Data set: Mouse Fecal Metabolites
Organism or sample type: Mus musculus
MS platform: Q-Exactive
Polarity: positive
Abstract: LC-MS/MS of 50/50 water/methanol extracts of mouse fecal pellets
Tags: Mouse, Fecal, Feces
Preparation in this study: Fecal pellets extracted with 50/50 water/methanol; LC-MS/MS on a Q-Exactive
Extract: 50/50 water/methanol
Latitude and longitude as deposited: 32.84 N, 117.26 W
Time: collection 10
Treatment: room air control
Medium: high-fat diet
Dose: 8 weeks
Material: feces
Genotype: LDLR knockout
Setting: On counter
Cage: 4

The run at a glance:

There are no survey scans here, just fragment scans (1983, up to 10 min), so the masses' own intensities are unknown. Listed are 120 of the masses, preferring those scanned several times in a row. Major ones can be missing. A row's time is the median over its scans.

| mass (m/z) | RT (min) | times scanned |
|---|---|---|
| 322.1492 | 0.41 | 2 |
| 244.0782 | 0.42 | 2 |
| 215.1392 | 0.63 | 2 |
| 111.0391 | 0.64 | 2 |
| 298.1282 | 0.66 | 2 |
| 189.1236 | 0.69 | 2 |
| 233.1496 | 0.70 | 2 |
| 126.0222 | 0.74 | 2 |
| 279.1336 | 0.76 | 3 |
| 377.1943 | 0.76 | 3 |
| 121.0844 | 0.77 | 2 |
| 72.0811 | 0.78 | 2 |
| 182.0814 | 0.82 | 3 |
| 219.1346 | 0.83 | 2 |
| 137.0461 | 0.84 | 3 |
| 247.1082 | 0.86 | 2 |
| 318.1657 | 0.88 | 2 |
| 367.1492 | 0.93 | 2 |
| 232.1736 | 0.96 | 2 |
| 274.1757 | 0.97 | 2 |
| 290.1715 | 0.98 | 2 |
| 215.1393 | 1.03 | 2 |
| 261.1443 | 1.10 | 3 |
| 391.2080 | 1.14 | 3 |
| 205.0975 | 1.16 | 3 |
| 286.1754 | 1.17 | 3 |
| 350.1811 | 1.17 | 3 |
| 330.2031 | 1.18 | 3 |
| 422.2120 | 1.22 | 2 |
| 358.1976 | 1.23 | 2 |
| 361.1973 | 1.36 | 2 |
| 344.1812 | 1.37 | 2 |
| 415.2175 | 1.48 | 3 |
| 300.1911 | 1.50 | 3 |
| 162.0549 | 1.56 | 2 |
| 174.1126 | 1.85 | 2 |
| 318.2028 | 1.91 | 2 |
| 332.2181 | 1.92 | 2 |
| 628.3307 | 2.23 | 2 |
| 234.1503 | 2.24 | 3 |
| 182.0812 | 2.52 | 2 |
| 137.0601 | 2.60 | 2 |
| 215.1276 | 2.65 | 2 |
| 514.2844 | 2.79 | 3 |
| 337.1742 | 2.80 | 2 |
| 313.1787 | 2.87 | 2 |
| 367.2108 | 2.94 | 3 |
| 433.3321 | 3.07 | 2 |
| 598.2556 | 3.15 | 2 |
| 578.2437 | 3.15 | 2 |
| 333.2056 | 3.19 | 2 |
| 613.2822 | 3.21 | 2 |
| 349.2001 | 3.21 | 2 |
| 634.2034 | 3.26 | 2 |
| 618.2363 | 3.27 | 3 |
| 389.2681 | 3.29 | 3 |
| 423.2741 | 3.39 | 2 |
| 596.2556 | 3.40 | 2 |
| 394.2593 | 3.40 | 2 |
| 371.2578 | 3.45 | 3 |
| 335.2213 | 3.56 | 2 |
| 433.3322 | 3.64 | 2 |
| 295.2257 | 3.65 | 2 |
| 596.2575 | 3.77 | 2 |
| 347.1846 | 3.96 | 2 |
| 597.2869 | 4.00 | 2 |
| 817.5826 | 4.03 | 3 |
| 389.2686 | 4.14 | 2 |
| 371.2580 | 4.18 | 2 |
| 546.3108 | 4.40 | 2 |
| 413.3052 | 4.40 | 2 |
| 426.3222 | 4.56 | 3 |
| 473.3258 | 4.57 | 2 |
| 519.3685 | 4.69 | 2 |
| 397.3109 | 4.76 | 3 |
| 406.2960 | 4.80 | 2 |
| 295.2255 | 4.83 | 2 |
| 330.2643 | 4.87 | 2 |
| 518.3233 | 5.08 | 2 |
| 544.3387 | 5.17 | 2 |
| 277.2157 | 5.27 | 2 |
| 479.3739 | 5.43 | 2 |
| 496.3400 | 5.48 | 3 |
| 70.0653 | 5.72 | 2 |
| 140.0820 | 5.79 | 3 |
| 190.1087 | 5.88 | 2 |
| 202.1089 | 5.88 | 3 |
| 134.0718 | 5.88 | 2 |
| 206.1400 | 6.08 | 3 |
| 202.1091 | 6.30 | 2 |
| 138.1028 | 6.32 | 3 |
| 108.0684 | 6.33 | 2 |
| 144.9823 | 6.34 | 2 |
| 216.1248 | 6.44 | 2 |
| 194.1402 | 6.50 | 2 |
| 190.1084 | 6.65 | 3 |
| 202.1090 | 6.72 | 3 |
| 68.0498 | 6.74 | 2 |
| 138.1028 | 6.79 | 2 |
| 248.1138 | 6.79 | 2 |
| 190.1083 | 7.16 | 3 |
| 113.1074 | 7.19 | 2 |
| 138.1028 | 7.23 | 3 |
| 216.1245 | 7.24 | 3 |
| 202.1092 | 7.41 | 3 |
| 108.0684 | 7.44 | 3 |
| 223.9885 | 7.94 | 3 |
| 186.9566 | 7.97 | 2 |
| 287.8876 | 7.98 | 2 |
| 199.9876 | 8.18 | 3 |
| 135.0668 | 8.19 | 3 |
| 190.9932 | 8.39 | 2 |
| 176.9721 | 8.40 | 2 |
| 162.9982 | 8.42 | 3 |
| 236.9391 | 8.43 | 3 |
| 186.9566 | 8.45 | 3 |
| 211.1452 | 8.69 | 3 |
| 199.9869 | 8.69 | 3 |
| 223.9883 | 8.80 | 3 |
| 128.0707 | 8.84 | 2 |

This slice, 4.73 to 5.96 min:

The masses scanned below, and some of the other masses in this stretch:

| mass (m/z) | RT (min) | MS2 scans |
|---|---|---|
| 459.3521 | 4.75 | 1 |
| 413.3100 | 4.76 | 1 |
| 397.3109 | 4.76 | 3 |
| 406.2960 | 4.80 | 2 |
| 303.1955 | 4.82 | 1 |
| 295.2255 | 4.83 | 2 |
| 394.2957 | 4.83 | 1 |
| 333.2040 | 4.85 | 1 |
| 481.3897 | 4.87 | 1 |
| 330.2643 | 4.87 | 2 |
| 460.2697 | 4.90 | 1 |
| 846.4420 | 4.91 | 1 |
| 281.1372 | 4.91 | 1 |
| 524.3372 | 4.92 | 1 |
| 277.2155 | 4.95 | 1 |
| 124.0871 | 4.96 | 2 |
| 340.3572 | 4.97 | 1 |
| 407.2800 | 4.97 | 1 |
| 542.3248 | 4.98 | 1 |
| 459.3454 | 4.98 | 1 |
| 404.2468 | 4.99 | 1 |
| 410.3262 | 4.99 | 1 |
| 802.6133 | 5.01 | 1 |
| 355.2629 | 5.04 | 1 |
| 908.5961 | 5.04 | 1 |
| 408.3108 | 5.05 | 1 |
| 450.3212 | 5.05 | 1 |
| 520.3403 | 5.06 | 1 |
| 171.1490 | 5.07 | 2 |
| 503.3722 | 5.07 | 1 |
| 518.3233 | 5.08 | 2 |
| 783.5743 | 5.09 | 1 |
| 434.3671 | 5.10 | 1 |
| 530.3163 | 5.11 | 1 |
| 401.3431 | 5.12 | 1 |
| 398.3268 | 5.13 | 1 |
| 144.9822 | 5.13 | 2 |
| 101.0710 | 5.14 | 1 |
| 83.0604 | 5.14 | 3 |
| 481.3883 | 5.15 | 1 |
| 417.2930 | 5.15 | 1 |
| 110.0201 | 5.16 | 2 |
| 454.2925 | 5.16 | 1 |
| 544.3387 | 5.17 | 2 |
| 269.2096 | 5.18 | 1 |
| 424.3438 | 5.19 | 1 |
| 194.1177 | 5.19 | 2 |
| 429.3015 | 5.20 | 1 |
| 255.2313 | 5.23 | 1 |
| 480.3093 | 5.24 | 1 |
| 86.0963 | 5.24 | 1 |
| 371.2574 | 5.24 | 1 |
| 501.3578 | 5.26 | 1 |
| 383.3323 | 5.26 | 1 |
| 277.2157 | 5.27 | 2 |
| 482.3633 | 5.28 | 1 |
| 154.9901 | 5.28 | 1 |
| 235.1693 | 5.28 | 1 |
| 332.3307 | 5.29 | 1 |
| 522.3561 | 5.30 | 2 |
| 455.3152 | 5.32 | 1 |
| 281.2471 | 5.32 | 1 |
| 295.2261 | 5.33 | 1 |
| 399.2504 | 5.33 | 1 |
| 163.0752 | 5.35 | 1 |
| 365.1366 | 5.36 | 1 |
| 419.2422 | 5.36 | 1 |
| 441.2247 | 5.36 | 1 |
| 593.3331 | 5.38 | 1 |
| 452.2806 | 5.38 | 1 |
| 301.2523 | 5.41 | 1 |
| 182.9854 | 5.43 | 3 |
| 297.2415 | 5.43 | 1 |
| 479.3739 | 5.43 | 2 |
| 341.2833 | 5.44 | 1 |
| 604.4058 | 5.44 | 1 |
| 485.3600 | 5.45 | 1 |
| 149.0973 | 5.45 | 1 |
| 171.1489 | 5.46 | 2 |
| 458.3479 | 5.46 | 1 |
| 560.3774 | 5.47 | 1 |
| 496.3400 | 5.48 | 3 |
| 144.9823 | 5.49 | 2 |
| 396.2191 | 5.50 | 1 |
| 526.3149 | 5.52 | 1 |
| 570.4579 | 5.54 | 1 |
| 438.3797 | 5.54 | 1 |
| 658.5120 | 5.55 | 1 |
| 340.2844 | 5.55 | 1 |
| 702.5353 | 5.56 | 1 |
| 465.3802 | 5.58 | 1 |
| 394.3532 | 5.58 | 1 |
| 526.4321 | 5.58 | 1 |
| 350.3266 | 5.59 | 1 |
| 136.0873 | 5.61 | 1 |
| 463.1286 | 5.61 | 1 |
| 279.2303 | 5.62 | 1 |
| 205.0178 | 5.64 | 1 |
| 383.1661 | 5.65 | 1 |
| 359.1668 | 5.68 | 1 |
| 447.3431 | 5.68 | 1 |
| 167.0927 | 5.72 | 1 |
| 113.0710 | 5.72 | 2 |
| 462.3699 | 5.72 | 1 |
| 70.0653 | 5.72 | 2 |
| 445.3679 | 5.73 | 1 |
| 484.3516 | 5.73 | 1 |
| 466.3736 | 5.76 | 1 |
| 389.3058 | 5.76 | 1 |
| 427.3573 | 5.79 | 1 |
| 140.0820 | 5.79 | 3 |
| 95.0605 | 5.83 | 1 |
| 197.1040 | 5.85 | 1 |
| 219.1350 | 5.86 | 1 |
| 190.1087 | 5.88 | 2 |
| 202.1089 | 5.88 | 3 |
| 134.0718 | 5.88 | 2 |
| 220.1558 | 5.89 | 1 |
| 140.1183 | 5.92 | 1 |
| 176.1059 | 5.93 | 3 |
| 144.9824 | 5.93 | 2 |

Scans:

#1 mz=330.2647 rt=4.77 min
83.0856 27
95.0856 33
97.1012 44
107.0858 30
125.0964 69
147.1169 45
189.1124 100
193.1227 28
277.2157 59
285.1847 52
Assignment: C18H36NO4+; most likely C18H32O4 as [M+NH4]+. No structure assigned.
Peaks:
  83.0856: C6H11+
  95.0856: C7H11+
  97.1012: C7H13+
  107.0858: C8H11+
  125.0964: C8H13O+
  147.1169: C11H15+
  189.1124: C9H17O4+ (C9H19N lost)
  277.2157: C18H29O2+ (2 H2O + NH3 lost)

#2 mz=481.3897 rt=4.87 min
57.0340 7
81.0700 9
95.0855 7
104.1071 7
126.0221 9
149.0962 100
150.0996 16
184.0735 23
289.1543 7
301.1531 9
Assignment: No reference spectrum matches. Formula: undetermined. By mass alone: 104.1071 C5H14NO+, 95.0855 C7H11+, 81.0700 C6H9+, 57.0340 C3H5O+.

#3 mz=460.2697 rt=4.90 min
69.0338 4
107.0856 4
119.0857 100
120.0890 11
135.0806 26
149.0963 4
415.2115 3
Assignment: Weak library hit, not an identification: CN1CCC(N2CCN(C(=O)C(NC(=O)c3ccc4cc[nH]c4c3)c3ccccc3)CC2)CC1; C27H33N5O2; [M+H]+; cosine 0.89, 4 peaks. Formula: undetermined. By mass alone: 119.0857 C9H11+.

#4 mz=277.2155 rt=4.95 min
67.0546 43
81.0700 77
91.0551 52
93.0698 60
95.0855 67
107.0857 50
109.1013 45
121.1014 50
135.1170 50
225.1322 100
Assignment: Comes out with scan 1, and together they fit one molecule, C18H32O4, as [M+NH4]+ there and [M+H-2H2O]+ here. Without that clue: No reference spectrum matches. Formula: undetermined. By mass alone: 135.1170 C10H15+, 121.1014 C9H13+, 109.1013 C8H13+, 107.0857 C8H11+, 95.0855 C7H11+, 93.0698 C7H9+, 91.0551 C7H7+, 81.0700 C6H9+, 67.0546 C5H7+. Commonly read as 91.0551 (benzyl or tropylium), though other structures fit.

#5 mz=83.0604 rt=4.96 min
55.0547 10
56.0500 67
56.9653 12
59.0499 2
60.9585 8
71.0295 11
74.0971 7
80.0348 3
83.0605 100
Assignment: Tentatively Fomepizole, Cc1cn[nH]c1 (C4H6N2, [M+H]+). Class: Azoles.
Peaks:
  56.0500: C3H6N+ (HCN lost)
  83.0605: precursor
Chance of each structure for C4H6N2 [M+H]+:
  Fomepizole, Cc1cn[nH]c1, p=0.67
  4-methylimidazole, Cc1cnc[nH]1, p=0.07
  something else, p=0.26

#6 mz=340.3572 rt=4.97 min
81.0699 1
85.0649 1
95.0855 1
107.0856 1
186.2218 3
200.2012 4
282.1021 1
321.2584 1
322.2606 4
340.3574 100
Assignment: Composition C22H46NO+; not identified further.
Peaks:
  81.0699: C6H9+
  85.0649: C5H9O+
  95.0855: C7H11+
  107.0856: C8H11+
  186.2218: C12H28N+ (C10H18O lost)
  200.2012: C12H26NO+ (C10H20 lost)
  340.3574: precursor
Chance of each structure for C22H46NO [M]+:
  CCCCCCCCCC[N+](C)(C)CCCCCCCCC(C)=O (in silico), p=0.12
  something else, p=0.88

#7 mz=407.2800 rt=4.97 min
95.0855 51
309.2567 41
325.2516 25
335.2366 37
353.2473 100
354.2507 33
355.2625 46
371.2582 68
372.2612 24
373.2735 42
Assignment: C24H39O5+; most likely C24H38O5 as [M+H]+. No structure assigned. Class: Steroids and steroid derivatives.
Peaks:
  95.0855: C7H11+
  309.2567: C23H33+
  325.2516: C23H33O+
  335.2366: C24H31O+
  353.2473: C24H33O2+ (3 H2O lost)
  371.2582: C24H35O3+ (2 H2O lost)
Chance of each structure for C24H38O5 [M+H]+:
  3-Dehydrocholic acid, CC(CCC(=O)O)C1CCC2C3C(O)CC4CC(=O)CCC4(C)C3CC(O)C12C, p=0.18
  6alpha,7alpha-Dihydroxy-3-oxo-5beta-cholan-24-oic Acid, CC(CCC(=O)O)C1CCC2C3C(O)C(O)C4CC(=O)CCC4(C)C3CCC12C, p=0.08
  CC(CCC(=O)O)C1CCC2C3C(O)CC4CC(O)CCC4(C)C3C(=O)CC12C, p=0.04
  CC(CCC(=O)O)C1CC(=O)C2C3CCC4CC(O)CCC4(C)C3CC(O)C12C, p=0.03
  something else, p=0.67

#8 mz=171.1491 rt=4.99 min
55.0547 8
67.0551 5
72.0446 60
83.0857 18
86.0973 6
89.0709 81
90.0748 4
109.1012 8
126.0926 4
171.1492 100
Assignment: C9H19N2O+; most likely C9H18N2O as [M+H]+. No structure assigned.
Peaks:
  55.0547: C4H7+ (C5H12N2O lost)
  67.0551: C5H7+ (C4H12N2O lost)
  72.0446: C3H6NO+ (C6H13N lost)
  83.0857: C6H11+ (C3H8N2O lost)
  86.0973: C5H12N+ (C4H7NO lost)
  89.0709: C3H9N2O+ (C6H10 lost)
  109.1012: C8H13+ (CH6N2O lost)
  171.1492: precursor
Chance of each structure for C9H18N2O [M+H]+:
  3-Cyclohexyl-1,1-dimethylurea, CN(C)C(=O)NC1CCCCC1, p=0.16
  something else, p=0.84

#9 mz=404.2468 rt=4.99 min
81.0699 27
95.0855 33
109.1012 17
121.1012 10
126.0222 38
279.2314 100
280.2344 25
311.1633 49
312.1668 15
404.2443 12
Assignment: A weak lead: FA 18:2;O amide of taurine, C20H37NO5S, [M+H]+.
Peaks:
  81.0699: C6H9+
  95.0855: C7H11+
  109.1012: C8H13+
  121.1012: C9H13+
  126.0222: C2H8NO3S+
  279.2314: C18H31O2+ (C2H7NO3S lost)
  404.2443: precursor

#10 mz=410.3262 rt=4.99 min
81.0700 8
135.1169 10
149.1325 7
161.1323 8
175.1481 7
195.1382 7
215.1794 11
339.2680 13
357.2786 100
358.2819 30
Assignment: [M+NH4]+, C24H40O4, C1(O)CCC2(C)C(CCC3C2CC(O)C2(C)C(C(C)CCC(=O)O)CCC32)C1, Deoxycholic acid [level 2] The spectrum does not separate it from ChenoDeoxyCholic acid (CC(CCC(=O)O)C1CCC2C3C(O)CC4CC(O)CCC4(C)C3CCC12C). Belongs to Steroids and steroid derivatives.
Peaks:
  81.0700: C6H9+
  135.1169: C10H15+
  149.1325: C11H17+
  161.1323: C12H17+
  175.1481: C13H19+
  195.1382: C12H19O2+
  215.1794: C16H23+
  339.2680: C24H35O+
  357.2786: C24H37O2+ (2 H2O + NH3 lost)

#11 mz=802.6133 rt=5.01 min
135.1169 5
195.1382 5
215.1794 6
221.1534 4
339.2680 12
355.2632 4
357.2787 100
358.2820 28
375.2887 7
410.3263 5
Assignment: Comes out with scan 10, and the two masses fit one molecule, C24H40O4, as [M+NH4]+ there and [2M+NH4]+ here. So this ion is probably C48H84NO8+.
Peaks:
  135.1169: C10H15+
  195.1382: C12H19O2+
  215.1794: C16H23+
  221.1534: C14H21O2+
  339.2680: C24H35O+
  355.2632: C24H35O2+
  357.2787: C24H37O2+
  375.2887: C24H39O3+
  410.3263: C24H44NO4+

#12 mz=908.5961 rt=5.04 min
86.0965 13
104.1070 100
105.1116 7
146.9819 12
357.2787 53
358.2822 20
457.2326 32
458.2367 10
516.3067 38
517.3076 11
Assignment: Best ion formula, uncertain: C52H82N3O10+. Another ion of the same compound would help confirm this.
Peaks:
  86.0965: C5H12N+
  104.1070: C5H14NO+
  357.2787: C24H37O2+
  457.2326: C25H33N2O6+
  516.3067: C28H42N3O6+

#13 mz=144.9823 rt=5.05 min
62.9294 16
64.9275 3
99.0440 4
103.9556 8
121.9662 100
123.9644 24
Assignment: Likely inorganic or metal-containing ion.

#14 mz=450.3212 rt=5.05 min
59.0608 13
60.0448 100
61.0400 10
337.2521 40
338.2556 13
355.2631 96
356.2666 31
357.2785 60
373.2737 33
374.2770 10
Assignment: Best ion formula, uncertain: C26H44NO5+. Class: Steroids and steroid derivatives.
Peaks:
  337.2521: C24H33O+
  355.2631: C24H35O2+
  357.2785: C24H37O2+ (C2H7NO3 lost)
  373.2737: C24H37O3+ (C2H7NO2 lost)

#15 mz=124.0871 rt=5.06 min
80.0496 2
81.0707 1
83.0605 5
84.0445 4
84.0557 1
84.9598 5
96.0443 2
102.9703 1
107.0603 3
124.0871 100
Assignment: Composition C6H10N3+; not identified further.

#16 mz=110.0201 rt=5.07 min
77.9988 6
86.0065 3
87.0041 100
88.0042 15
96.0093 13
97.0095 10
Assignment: Likely inorganic or metal-containing ion. A better scan would help confirm this.

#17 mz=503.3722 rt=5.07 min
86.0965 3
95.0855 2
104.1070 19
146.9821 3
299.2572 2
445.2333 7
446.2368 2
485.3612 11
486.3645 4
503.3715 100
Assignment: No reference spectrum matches. Formula: undetermined. Precursor loses H2O to 485.3612. By mass alone: 104.1070 C5H14NO+, 95.0855 C7H11+, 86.0965 C5H12N+. Commonly read as 104.1070 (choline), though other structures fit.

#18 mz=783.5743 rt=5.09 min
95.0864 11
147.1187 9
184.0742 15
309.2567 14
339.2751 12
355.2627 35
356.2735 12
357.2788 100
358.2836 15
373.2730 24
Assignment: [M+H]+ of C48H78O8; a weak lead is CC(CCC(=O)O)C1CCC2C3C(O)CC4CC(OC(=O)CCC(C)C5CCC6C7C(O)CC8CC(O)CCC8(C)C7CC(O)C56C)CCC4(C)C3CCC12C or something close to it.
Peaks:
  95.0864: C7H11+
  309.2567: C23H33+
  355.2627: C24H35O2+
  356.2735: C24H36O2+•
  357.2788: C24H37O2+
  373.2730: C24H37O3+
Chance of each structure for C48H78O8 [M+H]+:
  CC(CCC(=O)O)C1CCC2C3C(O)CC4CC(OC(=O)CCC(C)C5CCC6C7C(O)CC8CC(O)CCC8(C)C7CC(O)C56C)CCC4(C)C3CCC12C, p=0.38
  CC(CCC(=O)OC1CCC2(C)C(C1)CC(O)C1C2CC(O)C2(C)C(C(C)CCC(=O)O)CCC12)C1CCC2C3CCC4CC(O)CCC4(C)C3CC(O)C12C, p=0.10
  CC(CCC(=O)OC1CCC2(C)C(C1)CC(O)C1C2CC(O)C2(C)C(C(C)CCC(=O)O)CCC12)C1CCC2C3C(O)CC4CC(O)CCC4(C)C3CCC12C, p=0.07
  something else, p=0.45

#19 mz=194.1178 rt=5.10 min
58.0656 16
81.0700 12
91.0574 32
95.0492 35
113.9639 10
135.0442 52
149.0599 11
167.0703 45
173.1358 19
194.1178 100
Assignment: C11H16NO2+; most likely C11H15NO2 as [M+H]+. No structure assigned. A better scan would help confirm this.
Peaks:
  58.0656: C3H8N+ (C8H8O2 lost)
  81.0700: C6H9+ (C5H7NO2 lost)
  95.0492: C6H7O+ (C5H9NO lost)
  135.0442: C8H7O2+ (C3H9N lost)
  149.0599: C9H9O2+ (C2H7N lost)
  194.1178: precursor

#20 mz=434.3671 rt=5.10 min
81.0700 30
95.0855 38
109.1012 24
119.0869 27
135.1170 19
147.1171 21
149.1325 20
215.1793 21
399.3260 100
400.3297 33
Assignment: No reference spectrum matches. Formula: undetermined. By mass alone: 149.1325 C11H17+, 147.1171 C11H15+, 135.1170 C10H15+, 109.1012 C8H13+, 95.0855 C7H11+, 81.0700 C6H9+.

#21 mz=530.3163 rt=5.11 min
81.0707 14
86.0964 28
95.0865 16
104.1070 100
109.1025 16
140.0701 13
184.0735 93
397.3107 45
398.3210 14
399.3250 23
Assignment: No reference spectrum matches. Formula: undetermined. By mass alone: 104.1070 C5H14NO+, 95.0865 C7H11+, 86.0964 C5H12N+, 81.0707 C6H9+. Commonly read as 104.1070 (choline), though other structures fit.

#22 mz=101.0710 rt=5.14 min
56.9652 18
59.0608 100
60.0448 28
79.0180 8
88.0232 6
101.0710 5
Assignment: C4H9N2O+; most likely C4H8N2O as [M+H]+. No structure assigned.
Peaks:
  59.0608: C2H7N2+ (C2H2O lost)
  60.0448: C2H6NO+ (C2H3N lost)
  101.0710: precursor
Chance of each structure for C4H8N2O [M+H]+:
  N-(1-aminoethenyl)acetamide, C=C(N)NC(C)=O, p=0.19
  N-(methyliminomethyl)acetamide, CN=CNC(C)=O, p=0.07
  something else, p=0.74

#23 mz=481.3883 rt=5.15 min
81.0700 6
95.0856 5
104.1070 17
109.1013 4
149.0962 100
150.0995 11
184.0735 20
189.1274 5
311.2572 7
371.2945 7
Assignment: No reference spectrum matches. Formula: undetermined. By mass alone: 104.1070 C5H14NO+, 95.0856 C7H11+, 81.0700 C6H9+. Commonly read as 104.1070 (choline), though other structures fit.

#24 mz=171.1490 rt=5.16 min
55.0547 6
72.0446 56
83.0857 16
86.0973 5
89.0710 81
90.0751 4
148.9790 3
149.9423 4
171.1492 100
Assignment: C9H19N2O+; most likely C9H18N2O as [M+H]+. No structure assigned.
Peaks:
  55.0547: C4H7+ (C5H12N2O lost)
  72.0446: C3H6NO+ (C6H13N lost)
  83.0857: C6H11+ (C3H8N2O lost)
  86.0973: C5H12N+ (C4H7NO lost)
  89.0710: C3H9N2O+ (C6H10 lost)
  171.1492: precursor
Chance of each structure for C9H18N2O [M+H]+:
  3-Cyclohexyl-1,1-dimethylurea, CN(C)C(=O)NC1CCCCC1, p=0.16
  something else, p=0.84

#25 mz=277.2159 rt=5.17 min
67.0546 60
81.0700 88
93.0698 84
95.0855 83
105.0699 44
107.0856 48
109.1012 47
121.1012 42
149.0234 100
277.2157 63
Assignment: Composition C18H29O2+; not identified further. Class: Fatty Acyls.
Peaks:
  67.0546: C5H7+
  81.0700: C6H9+ (C12H20O2 lost)
  93.0698: C7H9+ (C11H20O2 lost)
  95.0855: C7H11+ (C11H18O2 lost)
  105.0699: C8H9+ (C10H20O2 lost)
  107.0856: C8H11+ (C10H18O2 lost)
  109.1012: C8H13+ (C10H16O2 lost)
  121.1012: C9H13+ (C9H16O2 lost)
  277.2157: precursor

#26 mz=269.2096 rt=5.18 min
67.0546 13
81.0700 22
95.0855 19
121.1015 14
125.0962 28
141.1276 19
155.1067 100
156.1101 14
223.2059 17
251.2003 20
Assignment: A weak lead: FA 16:2;O, C16H28O3, [M+H]+.
Peaks:
  67.0546: C5H7+
  81.0700: C6H9+ (C10H20O3 lost)
  95.0855: C7H11+ (C9H18O3 lost)
  121.1015: C9H13+ (C7H16O3 lost)
  125.0962: C8H13O+ (C8H16O2 lost)
  141.1276: C9H17O+ (C7H12O2 lost)
  155.1067: C9H15O2+ (C7H14O lost)
  223.2059: C15H27O+ (CH2O2 lost)
  251.2003: C16H27O2+ (H2O lost)

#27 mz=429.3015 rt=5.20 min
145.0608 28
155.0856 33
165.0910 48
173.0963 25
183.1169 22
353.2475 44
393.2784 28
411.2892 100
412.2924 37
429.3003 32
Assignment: Best ion formula, uncertain: C27H41O4+.
Peaks:
  155.0856: C12H11+
  165.0910: C10H13O2+
  173.0963: C12H13O+
  183.1169: C14H15+
  353.2475: C24H33O2+ (C3H8O2 lost)
  393.2784: C27H37O2+ (2 H2O lost)
  411.2892: C27H39O3+ (H2O lost)
  429.3003: precursor

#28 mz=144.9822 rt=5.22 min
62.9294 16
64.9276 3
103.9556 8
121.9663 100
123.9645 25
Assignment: Likely inorganic or metal-containing ion.

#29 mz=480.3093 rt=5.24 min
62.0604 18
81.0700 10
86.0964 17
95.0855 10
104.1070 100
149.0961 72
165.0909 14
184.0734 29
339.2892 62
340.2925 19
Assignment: Best ion formula, uncertain: C23H47NO7P+. Class: Glycerophospholipids.
Peaks:
  62.0604: C2H8NO+
  81.0700: C6H9+
  86.0964: C5H12N+
  95.0855: C7H11+
  104.1070: C5H14NO+
  149.0961: C10H13O+
  165.0909: C10H13O2+
  184.0734: C5H15NO4P+
  339.2892: C21H39O3+ (C2H8NO4P lost)

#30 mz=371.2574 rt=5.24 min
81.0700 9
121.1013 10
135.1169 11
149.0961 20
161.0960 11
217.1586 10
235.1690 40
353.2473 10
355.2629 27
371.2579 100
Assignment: [M+H]+ of C24H34O3, probably 3-oxochola-4,6-dien-24-oate, CC(CCC(=O)O)C1CCC2C3C=CC4=CC(=O)CCC4(C)C3CCC12C. Class: Steroids and steroid derivatives.
Peaks:
  81.0700: C6H9+
  121.1013: C9H13+
  135.1169: C10H15+
  149.0961: C10H13O+
  161.0960: C11H13O+
  217.1586: C15H21O+ (C9H14O2 lost)
  235.1690: C15H23O2+ (C9H12O lost)
  353.2473: C24H33O2+ (H2O lost)
  371.2579: precursor
Chance of each structure for C24H34O3 [M+H]+:
  3-oxochola-4,6-dien-24-oate, CC(CCC(=O)O)C1CCC2C3C=CC4=CC(=O)CCC4(C)C3CCC12C, p=0.86
  C=CCC1CC2=CC(=O)CCC2(C)C2CCC3(C)C(CC(=O)O)CCC3C12, p=0.03
  something else, p=0.11

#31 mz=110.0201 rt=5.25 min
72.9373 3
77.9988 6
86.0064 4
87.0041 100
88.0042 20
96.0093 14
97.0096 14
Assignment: Likely inorganic or metal-containing ion. A better scan would help confirm this.

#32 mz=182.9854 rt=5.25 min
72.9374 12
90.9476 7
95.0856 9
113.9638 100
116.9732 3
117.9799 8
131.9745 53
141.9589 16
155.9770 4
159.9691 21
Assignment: Likely inorganic or metal-containing ion.

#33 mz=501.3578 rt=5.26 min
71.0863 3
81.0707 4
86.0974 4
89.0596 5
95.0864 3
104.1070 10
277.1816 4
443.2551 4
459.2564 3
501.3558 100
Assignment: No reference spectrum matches. Formula: undetermined. By mass alone: 104.1070 C5H14NO+, 95.0864 C7H11+, 89.0596 C4H9O2+, 86.0974 C5H12N+, 81.0707 C6H9+, 71.0863 C5H11+. Commonly read as 104.1070 (choline), 89.0596 (polyethylene glycol unit), 86.0974 (leucine or isoleucine immonium), though other structures fit.

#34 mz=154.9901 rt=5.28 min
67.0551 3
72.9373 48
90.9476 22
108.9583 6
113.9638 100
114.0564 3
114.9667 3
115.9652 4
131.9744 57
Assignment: Likely inorganic or metal-containing ion.

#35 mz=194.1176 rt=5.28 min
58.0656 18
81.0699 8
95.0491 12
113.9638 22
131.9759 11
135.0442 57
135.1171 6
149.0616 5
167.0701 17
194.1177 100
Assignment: C11H16NO2+; most likely C11H15NO2 as [M+H]+. No structure assigned.
Peaks:
  58.0656: C3H8N+ (C8H8O2 lost)
  81.0699: C6H9+ (C5H7NO2 lost)
  95.0491: C6H7O+ (C5H9NO lost)
  135.0442: C8H7O2+ (C3H9N lost)
  135.1171: C10H15+ (CHNO2 lost)
  194.1177: precursor

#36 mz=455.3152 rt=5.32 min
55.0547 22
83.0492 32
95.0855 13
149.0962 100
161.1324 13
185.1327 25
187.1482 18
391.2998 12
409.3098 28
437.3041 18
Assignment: C29H43O4+; most likely C29H42O4 as [M+H]+. No structure assigned.
Peaks:
  55.0547: C4H7+
  83.0492: C5H7O+
  95.0855: C7H11+
  149.0962: C10H13O+
  161.1324: C12H17+
  185.1327: C14H17+
  187.1482: C14H19+
  391.2998: C28H39O+ (CH2O2 + H2O lost)
  409.3098: C28H41O2+ (CH2O2 lost)
  437.3041: C29H41O3+ (H2O lost)

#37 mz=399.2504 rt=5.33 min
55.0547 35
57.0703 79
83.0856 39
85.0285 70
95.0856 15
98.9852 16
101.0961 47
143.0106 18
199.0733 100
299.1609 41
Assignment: [M+H]+ of C18H39O7P, probably Tri(butoxyethyl)phosphate, CCCCOCCOP(=O)(OCCOCCCC)OCCOCCCC.
Peaks:
  55.0547: C4H7+
  57.0703: C4H9+ (*CCCC)
  83.0856: C6H11+
  85.0285: C4H5O2+
  95.0856: C7H11+
  98.9852: H4O4P+
  101.0961: C6H13O+ (*CCOCCCC)
  143.0106: C2H8O5P+
  199.0733: C6H16O5P+
  299.1609: C12H28O6P+ (*OP(=O)(OCCOCCCC)OCCOCCCC)
Chance of each structure for C18H39O7P [M+H]+:
  Tri(butoxyethyl)phosphate, CCCCOCCOP(=O)(OCCOCCCC)OCCOCCCC, p=0.85
  something else, p=0.15

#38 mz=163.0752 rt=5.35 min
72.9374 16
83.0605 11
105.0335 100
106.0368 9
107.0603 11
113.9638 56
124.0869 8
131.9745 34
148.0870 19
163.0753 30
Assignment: Composition C10H11O2+; not identified further. Much of the strong signal is not assigned to this ion.

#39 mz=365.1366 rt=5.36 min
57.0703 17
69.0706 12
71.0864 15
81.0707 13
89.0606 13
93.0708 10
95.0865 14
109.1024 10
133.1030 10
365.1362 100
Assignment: Best ion formula, uncertain: C20H22NaO5+.
Peaks:
  57.0703: C4H9+
  69.0706: C5H9+
  71.0864: C5H11+
  81.0707: C6H9+
  93.0708: C7H9+
  95.0865: C7H11+
  365.1362: precursor

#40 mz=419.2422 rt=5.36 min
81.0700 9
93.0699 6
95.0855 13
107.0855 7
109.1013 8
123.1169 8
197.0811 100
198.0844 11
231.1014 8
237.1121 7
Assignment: C24H35O6+; most likely C24H34O6 as [M+H]+. No structure assigned. Class: Prenol lipids.
Peaks:
  81.0700: C6H9+
  93.0699: C7H9+
  95.0855: C7H11+
  107.0855: C8H11+
  109.1013: C8H13+
  123.1169: C9H15+
  197.0811: C10H13O4+
  231.1014: C14H15O3+ (C10H20O3 lost)
  237.1121: C13H17O4+ (C11H18O2 lost)
Chance of each structure for C24H34O6 [M+H]+:
  COC1=C(OC)C(=O)C(CC=C(C)CCC=C(C)CCCC(C)C(=O)O)=C(C)C1=O (in silico), p=0.11
  something else, p=0.89

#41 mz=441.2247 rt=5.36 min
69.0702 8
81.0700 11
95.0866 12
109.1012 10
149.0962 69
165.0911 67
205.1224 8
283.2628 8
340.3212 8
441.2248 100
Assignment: Comes out with scan 40, and the two masses fit one molecule, C24H34O6, as [M+H]+ there and [M+Na]+ here. So this ion is probably C24H34NaO6+.
Peaks:
  69.0702: C5H9+
  81.0700: C6H9+
  95.0866: C7H11+
  109.1012: C8H13+
  149.0962: C10H13O+
  165.0911: C10H13O2+
  205.1224: C13H17O2+
  441.2248: precursor

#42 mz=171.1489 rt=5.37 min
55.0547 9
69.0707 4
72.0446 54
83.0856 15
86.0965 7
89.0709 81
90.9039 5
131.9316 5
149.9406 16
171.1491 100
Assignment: C9H19N2O+; most likely C9H18N2O as [M+H]+. No structure assigned.
Peaks:
  55.0547: C4H7+ (C5H12N2O lost)
  69.0707: C5H9+ (C4H10N2O lost)
  72.0446: C3H6NO+ (C6H13N lost)
  83.0856: C6H11+ (C3H8N2O lost)
  86.0965: C5H12N+ (C4H7NO lost)
  89.0709: C3H9N2O+ (C6H10 lost)
  171.1491: precursor
Chance of each structure for C9H18N2O [M+H]+:
  3-Cyclohexyl-1,1-dimethylurea, CN(C)C(=O)NC1CCCCC1, p=0.16
  something else, p=0.84

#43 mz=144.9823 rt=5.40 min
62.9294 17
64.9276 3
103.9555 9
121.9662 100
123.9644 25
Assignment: Likely inorganic or metal-containing ion.

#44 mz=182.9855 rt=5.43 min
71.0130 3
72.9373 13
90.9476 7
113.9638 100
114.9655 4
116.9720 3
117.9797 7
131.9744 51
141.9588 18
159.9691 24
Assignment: Likely inorganic or metal-containing ion.

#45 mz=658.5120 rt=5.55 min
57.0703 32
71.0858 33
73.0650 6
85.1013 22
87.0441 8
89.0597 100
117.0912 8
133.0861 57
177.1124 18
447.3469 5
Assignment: [M+NH4]+ of C33H68O11; a weak lead is C13-Alcohol-10-ethoxylate, CCCCCCCCCCCCCOCCOCCOCCOCCOCCOCCOCCOCCOCCOCCO or something close to it. Class: Organooxygen compounds.
Peaks:
  57.0703: C4H9+
  71.0858: C5H11+
  73.0650: C4H9O+
  85.1013: C6H13+
  87.0441: C4H7O2+
  89.0597: C4H9O2+
  117.0912: C6H13O2+
  133.0861: C6H13O3+
  177.1124: C8H17O4+
Chance of each structure for C33H68O11 [M+NH4]+:
  C13-Alcohol-10-ethoxylate, CCCCCCCCCCCCCOCCOCCOCCOCCOCCOCCOCCOCCOCCOCCO, p=0.38
  CC(C)CCCCCCCCCCOCCOCCOCCOCCOCCOCCOCCOCCOCCOCCO, p=0.04
  something else, p=0.58

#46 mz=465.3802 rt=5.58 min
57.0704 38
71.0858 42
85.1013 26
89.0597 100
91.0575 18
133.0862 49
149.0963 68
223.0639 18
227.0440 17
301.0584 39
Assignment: C25H53O7+; most likely C25H52O7 as [M+H]+. No structure assigned.
Peaks:
  57.0704: C4H9+
  71.0858: C5H11+
  85.1013: C6H13+
  149.0963: C10H13O+
Chance of each structure for C25H52O7 [M+H]+:
  CCCCCCCCCCCCCOCCOCCOCCOCCOCCOCCO, p=0.39
  CCCCCCCCCCCCCCOCCOCCOCCOCCOCC(O)CO, p=0.04
  CCCCCCCOCCOCCOCCOCCOCCOCCOCCCCCC, p=0.03
  CCCCCCCCOCCOCCOCCOCCOCCOCCOCCCCC, p=0.03
  something else, p=0.51

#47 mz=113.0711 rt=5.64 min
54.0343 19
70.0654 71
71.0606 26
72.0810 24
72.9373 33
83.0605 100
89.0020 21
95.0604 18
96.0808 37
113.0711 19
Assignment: C5H9N2O+; most likely C5H8N2O as [M+H]+. No structure assigned.
Peaks:
  54.0343: C3H4N+ (C2H5NO lost)
  70.0654: C4H8N+ (HNCO lost)
  71.0606: C3H7N2+ (C2H2O lost)
  83.0605: C4H7N2+ (CH2O lost)
  95.0604: C5H7N2+ (H2O lost)
  113.0711: precursor

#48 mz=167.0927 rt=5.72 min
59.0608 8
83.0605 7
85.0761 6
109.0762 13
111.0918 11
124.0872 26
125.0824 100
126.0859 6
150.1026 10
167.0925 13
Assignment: C7H11N4O+; most likely C7H10N4O as [M+H]+. No structure assigned. Class: Organonitrogen compounds.
Peaks:
  59.0608: C2H7N2+ (C5H4N2O lost)
  83.0605: C4H7N2+ (C3H4N2O lost)
  85.0761: C4H9N2+ (C3H2N2O lost)
  109.0762: C6H9N2+ (CH2N2O lost)
  111.0918: C6H11N2+ (CN2O lost)
  124.0872: C6H10N3+ (HNCO lost)
  125.0824: C5H9N4+ (C2H2O lost)
  167.0925: precursor
Chance of each structure for C7H10N4O [M+H]+:
  CC(=O)Nc1nc(C)nc(C)n1 (in silico), p=0.09
  CC(=O)Nc1nnc(C)c(C)n1 (in silico), p=0.05
  N-(4-amino-2-methylpyrimidin-5-yl)acetamide, CC(=O)Nc1cnc(C)nc1N, p=0.04
  something else, p=0.82

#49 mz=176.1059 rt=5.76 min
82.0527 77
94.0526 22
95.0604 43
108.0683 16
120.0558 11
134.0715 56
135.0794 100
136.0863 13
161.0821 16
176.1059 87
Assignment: Best ion formula, uncertain: C11H14NO+. Another ion of the same compound would help confirm this.

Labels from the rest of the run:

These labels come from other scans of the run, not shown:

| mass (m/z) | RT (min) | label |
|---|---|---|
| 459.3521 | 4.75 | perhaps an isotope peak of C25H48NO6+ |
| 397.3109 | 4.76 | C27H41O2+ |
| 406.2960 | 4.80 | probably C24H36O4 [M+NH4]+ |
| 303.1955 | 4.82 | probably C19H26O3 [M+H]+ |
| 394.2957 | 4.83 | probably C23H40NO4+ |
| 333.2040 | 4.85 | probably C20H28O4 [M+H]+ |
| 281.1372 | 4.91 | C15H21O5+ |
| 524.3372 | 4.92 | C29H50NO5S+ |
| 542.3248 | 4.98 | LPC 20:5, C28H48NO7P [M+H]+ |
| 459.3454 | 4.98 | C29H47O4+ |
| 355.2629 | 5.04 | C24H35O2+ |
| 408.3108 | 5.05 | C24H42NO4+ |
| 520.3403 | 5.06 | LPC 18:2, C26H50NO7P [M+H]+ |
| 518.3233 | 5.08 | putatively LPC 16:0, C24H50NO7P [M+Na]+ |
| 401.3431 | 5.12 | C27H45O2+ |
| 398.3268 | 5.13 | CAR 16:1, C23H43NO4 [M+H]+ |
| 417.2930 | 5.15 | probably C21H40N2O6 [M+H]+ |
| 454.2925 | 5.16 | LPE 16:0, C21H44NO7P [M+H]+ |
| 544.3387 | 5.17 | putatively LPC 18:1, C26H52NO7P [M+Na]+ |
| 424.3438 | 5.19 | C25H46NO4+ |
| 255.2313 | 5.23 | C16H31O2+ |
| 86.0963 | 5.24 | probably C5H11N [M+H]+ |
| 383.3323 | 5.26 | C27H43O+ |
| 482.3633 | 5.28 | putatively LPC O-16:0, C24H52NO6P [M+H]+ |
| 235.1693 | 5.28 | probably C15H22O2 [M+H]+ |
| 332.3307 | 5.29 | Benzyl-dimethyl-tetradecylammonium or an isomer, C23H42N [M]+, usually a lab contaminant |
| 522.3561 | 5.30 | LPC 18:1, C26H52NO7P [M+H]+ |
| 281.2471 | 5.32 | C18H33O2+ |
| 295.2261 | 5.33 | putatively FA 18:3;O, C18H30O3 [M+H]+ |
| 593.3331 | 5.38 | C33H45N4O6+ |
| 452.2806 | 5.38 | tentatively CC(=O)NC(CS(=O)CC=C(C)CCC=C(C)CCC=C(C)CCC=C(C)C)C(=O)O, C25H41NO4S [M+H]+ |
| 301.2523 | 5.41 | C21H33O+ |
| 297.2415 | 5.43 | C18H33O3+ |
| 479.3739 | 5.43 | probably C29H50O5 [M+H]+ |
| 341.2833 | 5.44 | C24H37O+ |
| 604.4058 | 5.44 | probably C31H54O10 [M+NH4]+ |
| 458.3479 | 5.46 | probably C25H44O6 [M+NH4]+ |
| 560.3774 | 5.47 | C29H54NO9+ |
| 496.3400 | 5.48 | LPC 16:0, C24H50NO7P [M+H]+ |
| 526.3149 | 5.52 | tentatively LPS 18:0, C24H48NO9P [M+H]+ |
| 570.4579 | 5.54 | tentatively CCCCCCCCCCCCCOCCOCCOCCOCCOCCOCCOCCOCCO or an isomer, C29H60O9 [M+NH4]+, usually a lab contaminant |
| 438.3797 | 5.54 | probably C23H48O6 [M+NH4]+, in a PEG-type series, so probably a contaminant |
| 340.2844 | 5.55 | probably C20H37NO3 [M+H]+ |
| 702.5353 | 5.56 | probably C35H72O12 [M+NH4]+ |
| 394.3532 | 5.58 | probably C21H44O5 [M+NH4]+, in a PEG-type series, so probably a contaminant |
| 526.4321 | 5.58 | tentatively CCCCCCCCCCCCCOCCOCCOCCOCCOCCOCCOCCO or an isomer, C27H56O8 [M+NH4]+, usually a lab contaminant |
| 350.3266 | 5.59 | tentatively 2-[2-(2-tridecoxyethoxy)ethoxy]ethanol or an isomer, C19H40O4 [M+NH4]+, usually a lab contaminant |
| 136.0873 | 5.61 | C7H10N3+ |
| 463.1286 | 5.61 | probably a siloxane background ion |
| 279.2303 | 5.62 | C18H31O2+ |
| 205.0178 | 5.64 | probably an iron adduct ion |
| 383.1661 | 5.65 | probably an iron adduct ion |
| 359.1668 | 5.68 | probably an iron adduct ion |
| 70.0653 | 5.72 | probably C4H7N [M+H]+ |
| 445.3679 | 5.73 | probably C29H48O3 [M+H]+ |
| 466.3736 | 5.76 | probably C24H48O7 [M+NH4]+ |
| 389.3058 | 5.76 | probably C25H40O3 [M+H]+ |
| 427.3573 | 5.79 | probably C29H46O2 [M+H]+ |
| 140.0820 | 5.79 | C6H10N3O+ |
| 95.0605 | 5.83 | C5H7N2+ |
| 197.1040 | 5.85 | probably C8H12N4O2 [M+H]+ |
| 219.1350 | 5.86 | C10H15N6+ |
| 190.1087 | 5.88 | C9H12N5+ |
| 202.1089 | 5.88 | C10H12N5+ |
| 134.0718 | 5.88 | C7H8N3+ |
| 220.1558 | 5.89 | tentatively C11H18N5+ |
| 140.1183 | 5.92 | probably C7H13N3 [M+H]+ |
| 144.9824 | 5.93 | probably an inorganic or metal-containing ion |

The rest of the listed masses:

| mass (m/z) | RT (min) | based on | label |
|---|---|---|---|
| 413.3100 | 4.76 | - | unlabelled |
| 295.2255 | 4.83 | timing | probably [M+H-H2O]+ of the molecule that gives 330.2643 (C18H32O4) |
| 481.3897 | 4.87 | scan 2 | unlabelled |
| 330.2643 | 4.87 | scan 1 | probably C18H32O4 [M+NH4]+ |
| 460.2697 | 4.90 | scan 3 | unlabelled |
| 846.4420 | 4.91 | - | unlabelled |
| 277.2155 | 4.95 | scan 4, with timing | probably [M+H-2H2O]+ of the molecule that gives 330.2643 (C18H32O4) |
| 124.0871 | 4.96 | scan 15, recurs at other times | probably C6H10N3+ (perhaps background, or a peak's tail) |
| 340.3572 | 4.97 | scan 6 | C22H46NO+ |
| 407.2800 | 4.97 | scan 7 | probably C24H38O5 [M+H]+ |
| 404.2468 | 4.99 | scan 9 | tentatively FA 18:2;O amide of taurine, C20H37NO5S [M+H]+ |
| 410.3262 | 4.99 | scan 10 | putatively Deoxycholic acid or an isomer, C24H40O4 [M+NH4]+ |
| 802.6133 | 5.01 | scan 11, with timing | probably [2M+NH4]+ of the molecule that gives 410.3262 (putatively Deoxycholic acid or an isomer) |
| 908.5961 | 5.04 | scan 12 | tentatively C52H82N3O10+ |
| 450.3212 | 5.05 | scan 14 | tentatively C26H44NO5+ |
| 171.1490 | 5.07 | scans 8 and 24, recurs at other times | probably C9H18N2O [M+H]+ (perhaps background, or a peak's tail) |
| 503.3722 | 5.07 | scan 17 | unlabelled |
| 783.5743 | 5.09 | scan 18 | tentatively CC(CCC(=O)O)C1CCC2C3C(O)CC4CC(OC(=O)CCC(C)C5CCC6C7C(O)CC8CC(O)CCC8(C)C7CC(O)C56C)CCC4(C)C3CCC12C or an isomer, C48H78O8 [M+H]+ |
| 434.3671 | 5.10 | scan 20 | unlabelled |
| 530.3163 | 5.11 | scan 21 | unlabelled |
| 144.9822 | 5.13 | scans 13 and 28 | probably an inorganic or metal-containing ion |
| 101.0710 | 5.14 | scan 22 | probably C4H8N2O [M+H]+ |
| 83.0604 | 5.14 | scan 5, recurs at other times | tentatively Fomepizole, C4H6N2 [M+H]+ (perhaps background, or a peak's tail) |
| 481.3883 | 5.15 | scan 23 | unlabelled |
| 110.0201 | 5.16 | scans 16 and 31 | probably an inorganic or metal-containing ion |
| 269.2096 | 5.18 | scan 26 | tentatively FA 16:2;O, C16H28O3 [M+H]+ |
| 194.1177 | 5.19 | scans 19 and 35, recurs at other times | probably C11H15NO2 [M+H]+ (perhaps background, or a peak's tail) |
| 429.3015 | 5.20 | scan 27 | tentatively C27H41O4+ |
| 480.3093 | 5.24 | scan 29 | tentatively C23H47NO7P+ |
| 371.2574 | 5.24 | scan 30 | likely 3-oxochola-4,6-dien-24-oate, C24H34O3 [M+H]+ |
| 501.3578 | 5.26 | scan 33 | unlabelled |
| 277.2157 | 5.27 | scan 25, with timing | probably [M+H-H2O]+ of the molecule that gives 295.2261 (putatively FA 18:3;O) |
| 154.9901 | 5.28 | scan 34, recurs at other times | probably an inorganic or metal-containing ion (perhaps background, or a peak's tail) |
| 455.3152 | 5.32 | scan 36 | probably C29H42O4 [M+H]+ |
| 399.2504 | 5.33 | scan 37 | likely Tri(butoxyethyl)phosphate, C18H39O7P [M+H]+, usually a lab contaminant |
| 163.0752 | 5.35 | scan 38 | probably C10H11O2+ (the spectrum may be mixed) |
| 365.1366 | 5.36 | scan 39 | tentatively C20H22NaO5+ |
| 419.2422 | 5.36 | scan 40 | probably C24H34O6 [M+H]+ |
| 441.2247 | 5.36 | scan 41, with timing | probably [M+Na]+ of the molecule that gives 419.2422 (C24H34O6) |
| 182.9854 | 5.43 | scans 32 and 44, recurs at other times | probably an inorganic or metal-containing ion (perhaps background, or a peak's tail) |
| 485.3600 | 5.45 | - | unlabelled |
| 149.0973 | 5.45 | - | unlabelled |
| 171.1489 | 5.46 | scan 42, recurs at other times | probably C9H18N2O [M+H]+ (perhaps background, or a peak's tail) |
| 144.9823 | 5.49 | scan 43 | probably an inorganic or metal-containing ion |
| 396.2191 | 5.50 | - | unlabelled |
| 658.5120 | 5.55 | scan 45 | tentatively C13-Alcohol-10-ethoxylate or an isomer, C33H68O11 [M+NH4]+, usually a lab contaminant |
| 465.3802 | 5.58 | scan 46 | probably C25H52O7 [M+H]+ |
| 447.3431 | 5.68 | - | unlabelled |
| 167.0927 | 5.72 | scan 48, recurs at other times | probably C7H10N4O [M+H]+ (perhaps background, or a peak's tail) |
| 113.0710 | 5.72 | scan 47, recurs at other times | probably C5H8N2O [M+H]+ (perhaps background, or a peak's tail) |
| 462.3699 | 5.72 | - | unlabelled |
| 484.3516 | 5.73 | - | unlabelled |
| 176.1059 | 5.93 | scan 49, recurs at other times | tentatively C11H14NO+ (perhaps background, or a peak's tail) |

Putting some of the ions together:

- At 4.87 min, 3 masses probably come from one molecule, C18H32O4: 330.2643 [M+NH4]+, 295.2255 [M+H-H2O]+ and 277.2155 [M+H-2H2O]+.
- At 4.99 min, 2 masses probably come from one molecule, putatively Deoxycholic acid or an isomer (C24H40O4): 410.3262 [M+NH4]+ and 802.6133 [2M+NH4]+.
- At 5.33 min, 2 masses probably come from one molecule, putatively FA 18:3;O (C18H30O3): 295.2261 [M+H]+ and 277.2157 [M+H-H2O]+.
- At 5.36 min, 2 masses probably come from one molecule, C24H34O6: 419.2422 [M+H]+ and 441.2247 [M+Na]+.